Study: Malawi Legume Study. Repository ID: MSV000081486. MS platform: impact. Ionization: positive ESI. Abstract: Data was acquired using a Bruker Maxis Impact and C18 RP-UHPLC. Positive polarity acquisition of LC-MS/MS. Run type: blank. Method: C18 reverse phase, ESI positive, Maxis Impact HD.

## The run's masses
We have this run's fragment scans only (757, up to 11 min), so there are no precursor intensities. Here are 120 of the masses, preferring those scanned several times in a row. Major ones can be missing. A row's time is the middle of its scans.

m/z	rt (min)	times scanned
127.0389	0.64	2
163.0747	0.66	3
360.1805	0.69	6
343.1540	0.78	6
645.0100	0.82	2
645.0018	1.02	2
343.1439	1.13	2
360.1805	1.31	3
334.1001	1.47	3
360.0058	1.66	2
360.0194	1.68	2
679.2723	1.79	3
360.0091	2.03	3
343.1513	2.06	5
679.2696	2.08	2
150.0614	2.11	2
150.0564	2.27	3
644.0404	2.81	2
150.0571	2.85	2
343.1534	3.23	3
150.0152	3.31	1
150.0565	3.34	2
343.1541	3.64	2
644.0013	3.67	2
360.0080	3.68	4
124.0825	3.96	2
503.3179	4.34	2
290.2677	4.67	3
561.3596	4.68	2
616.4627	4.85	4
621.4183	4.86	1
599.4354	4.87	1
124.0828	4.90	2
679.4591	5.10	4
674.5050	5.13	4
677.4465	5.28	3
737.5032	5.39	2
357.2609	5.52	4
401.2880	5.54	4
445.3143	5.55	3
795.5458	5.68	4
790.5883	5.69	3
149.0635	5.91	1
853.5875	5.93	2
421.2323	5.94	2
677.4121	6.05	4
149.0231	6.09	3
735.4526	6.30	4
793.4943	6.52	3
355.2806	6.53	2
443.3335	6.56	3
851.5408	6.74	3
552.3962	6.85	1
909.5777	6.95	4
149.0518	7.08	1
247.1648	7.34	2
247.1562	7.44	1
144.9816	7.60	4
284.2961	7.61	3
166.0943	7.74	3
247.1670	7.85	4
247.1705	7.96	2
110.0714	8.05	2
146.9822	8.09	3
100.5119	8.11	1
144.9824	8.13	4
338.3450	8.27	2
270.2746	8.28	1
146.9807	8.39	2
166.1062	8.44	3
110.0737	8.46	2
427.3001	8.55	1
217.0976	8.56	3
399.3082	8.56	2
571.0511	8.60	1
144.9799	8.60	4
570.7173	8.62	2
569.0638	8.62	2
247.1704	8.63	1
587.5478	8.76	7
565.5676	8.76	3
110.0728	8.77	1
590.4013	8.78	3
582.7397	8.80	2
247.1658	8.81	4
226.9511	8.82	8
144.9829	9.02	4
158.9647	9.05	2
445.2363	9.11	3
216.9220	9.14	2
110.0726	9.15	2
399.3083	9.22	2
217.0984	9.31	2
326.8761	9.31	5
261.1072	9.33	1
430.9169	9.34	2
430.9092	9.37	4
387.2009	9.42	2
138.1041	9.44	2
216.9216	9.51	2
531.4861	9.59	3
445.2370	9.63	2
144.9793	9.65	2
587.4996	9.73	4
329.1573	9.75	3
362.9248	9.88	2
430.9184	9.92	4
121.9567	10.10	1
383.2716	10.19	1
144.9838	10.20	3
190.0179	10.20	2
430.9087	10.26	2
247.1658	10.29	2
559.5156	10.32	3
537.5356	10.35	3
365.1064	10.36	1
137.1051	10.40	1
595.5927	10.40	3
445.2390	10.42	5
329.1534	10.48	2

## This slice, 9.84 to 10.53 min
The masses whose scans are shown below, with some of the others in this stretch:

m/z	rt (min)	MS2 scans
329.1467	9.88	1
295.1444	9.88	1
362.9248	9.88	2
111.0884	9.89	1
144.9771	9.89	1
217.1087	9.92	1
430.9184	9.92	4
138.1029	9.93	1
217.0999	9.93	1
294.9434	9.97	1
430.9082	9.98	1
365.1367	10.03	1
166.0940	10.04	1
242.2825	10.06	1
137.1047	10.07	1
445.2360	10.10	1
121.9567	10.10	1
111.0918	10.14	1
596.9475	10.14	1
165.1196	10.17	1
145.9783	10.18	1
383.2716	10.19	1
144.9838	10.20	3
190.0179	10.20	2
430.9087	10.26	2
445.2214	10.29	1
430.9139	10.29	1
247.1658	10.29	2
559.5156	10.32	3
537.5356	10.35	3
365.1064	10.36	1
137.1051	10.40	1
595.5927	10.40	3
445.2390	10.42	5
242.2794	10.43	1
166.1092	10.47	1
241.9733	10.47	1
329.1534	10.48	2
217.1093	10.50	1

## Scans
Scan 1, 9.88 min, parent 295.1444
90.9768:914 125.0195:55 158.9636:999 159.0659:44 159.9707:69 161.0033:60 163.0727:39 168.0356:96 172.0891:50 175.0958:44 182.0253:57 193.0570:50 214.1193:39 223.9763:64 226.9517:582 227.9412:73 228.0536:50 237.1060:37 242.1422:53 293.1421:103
Likely inorganic or metal-containing ion. (p = 0.80)

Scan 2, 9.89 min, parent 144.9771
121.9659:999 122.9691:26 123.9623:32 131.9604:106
Likely inorganic or metal-containing ion. (p = 0.80)

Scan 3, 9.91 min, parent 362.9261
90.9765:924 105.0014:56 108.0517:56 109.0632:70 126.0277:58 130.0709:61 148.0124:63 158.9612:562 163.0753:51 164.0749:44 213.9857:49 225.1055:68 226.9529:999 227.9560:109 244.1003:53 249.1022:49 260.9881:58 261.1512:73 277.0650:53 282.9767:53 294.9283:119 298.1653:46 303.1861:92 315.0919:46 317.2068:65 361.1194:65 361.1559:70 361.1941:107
Likely salt cluster ion. (p = 0.80)

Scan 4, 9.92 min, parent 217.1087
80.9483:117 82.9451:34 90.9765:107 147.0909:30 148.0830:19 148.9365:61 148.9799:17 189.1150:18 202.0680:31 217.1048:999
Likely inorganic or metal-containing ion. (p = 0.80)

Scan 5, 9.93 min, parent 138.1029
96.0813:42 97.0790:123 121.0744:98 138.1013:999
Best ion formula, uncertain: C7H12N3+. A better scan would help confirm this.

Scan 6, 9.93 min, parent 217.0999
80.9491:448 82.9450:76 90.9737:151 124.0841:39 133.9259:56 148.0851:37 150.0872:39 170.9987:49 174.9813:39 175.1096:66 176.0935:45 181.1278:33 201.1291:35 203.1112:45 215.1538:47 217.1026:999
Likely inorganic or metal-containing ion. A better scan would help confirm this. (p = 0.68)

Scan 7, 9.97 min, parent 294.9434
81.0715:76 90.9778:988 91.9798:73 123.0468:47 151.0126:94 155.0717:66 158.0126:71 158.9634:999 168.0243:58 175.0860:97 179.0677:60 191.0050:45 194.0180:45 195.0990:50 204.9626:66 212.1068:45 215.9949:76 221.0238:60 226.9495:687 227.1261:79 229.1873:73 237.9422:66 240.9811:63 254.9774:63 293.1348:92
Likely inorganic or metal-containing ion. (p = 0.80)

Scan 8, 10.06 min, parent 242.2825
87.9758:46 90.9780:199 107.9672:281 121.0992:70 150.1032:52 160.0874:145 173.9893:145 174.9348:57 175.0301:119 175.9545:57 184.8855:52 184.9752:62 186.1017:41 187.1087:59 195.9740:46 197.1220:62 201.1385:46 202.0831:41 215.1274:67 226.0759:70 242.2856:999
Best ion formula, uncertain: C16H36N+. A better scan would help confirm this.

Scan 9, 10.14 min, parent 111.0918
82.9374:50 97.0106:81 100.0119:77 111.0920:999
Best ion formula, uncertain: C6H11N2+.

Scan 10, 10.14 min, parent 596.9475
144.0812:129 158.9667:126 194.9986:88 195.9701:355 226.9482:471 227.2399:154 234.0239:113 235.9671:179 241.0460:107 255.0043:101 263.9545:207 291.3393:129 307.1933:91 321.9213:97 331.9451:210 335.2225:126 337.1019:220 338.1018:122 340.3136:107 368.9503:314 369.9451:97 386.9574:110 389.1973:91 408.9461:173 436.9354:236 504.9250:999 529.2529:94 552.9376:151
Small ions: 144.0812 C10H10N+.

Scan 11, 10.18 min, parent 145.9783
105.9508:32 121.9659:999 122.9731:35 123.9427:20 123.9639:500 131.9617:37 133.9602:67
Likely inorganic or metal-containing ion. (p = 0.80)

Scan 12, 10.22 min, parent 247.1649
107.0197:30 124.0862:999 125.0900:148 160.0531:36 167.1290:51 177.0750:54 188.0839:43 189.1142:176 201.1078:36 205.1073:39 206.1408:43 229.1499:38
Best ion formula, uncertain: C12H19N6+. A better scan would help confirm this. (p = 0.75).
Annotated peaks: 206.1408 = C10H16N5+ (C2H3N lost) | 189.1142 = C10H13N4+ (C2H6N2 lost) | 167.1290 = C8H15N4+ (C4H4N2 lost) | 124.0862 = C6H10N3+

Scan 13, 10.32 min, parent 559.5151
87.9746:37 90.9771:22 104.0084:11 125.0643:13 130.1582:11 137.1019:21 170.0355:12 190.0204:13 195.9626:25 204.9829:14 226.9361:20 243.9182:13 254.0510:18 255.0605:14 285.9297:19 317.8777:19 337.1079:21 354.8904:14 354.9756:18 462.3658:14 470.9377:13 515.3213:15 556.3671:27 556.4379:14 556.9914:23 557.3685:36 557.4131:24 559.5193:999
Best ion formula, uncertain: C34H68N2NaO2+. Another ion of the same compound would help confirm this.

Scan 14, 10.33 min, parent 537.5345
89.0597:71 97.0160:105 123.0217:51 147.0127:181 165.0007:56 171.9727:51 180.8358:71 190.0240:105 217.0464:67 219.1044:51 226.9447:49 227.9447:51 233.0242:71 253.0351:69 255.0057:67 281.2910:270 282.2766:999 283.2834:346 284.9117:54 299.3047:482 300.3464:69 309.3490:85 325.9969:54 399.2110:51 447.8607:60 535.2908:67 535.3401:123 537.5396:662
C34H69N2O2+; most likely C34H68N2O2 as [M+H]+. No structure assigned.

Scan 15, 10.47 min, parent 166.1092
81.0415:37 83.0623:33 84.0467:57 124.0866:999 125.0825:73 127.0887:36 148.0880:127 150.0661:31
Best ion formula, uncertain: C7H12N5+. The call may need more than this one scan. (p = 0.53).
Annotated peaks: 125.0825 = C5H9N4+ (C2H3N lost) | 124.0866 = C6H10N3+ (CH2N2 lost)
Structure candidates for C7H11N5 [M+H]+, most likely first: 2-(4,6-dimethylpyrimidin-2-yl)guanidine, Cc1cc(C)nc(N=C(N)N)n1 (10%) | 2-(2,6-dimethylpyrimidin-4-yl)guanidine, Cc1cc(N=C(N)N)nc(C)n1 (3%) | other (87%)

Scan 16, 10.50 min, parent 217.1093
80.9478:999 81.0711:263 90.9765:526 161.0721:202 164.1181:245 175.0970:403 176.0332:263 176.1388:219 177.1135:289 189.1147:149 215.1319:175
Likely inorganic or metal-containing ion. A better scan would help confirm this. (p = 0.69)

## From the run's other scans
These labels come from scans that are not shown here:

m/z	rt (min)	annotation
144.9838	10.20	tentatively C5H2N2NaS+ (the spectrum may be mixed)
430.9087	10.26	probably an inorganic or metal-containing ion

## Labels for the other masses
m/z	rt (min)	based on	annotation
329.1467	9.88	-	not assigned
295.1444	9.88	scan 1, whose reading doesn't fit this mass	not assigned
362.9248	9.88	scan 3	probably a salt cluster ion
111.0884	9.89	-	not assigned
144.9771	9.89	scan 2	probably an inorganic or metal-containing ion
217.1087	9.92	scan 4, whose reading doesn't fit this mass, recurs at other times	not assigned (perhaps background, or a peak's tail)
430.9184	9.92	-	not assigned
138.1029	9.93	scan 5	tentatively C7H12N3+
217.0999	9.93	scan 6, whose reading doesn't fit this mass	not assigned
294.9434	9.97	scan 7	probably an inorganic or metal-containing ion
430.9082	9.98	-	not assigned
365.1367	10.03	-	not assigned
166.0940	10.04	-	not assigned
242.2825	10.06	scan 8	tentatively C16H36N+
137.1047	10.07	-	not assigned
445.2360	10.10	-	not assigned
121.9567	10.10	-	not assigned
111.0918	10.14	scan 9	tentatively C6H11N2+
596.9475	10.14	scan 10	not assigned
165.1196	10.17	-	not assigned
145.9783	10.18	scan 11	probably an inorganic or metal-containing ion
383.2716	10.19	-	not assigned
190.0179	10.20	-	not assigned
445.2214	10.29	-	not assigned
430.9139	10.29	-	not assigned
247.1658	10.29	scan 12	tentatively C12H19N6+
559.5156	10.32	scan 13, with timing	probably [M+Na]+ of the molecule that gives 537.5356 (C34H68N2O2)
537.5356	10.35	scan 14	probably C34H68N2O2 [M+H]+
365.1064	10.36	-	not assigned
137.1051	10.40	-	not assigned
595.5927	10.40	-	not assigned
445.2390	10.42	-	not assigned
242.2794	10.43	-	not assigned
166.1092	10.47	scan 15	tentatively C7H12N5+
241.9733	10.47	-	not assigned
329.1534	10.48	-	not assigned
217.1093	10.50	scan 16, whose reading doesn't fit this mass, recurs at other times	not assigned (perhaps background, or a peak's tail)

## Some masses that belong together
- At 10.35 min, 2 masses probably come from one molecule, C34H68N2O2: 537.5356 [M+H]+ and 559.5156 [M+Na]+.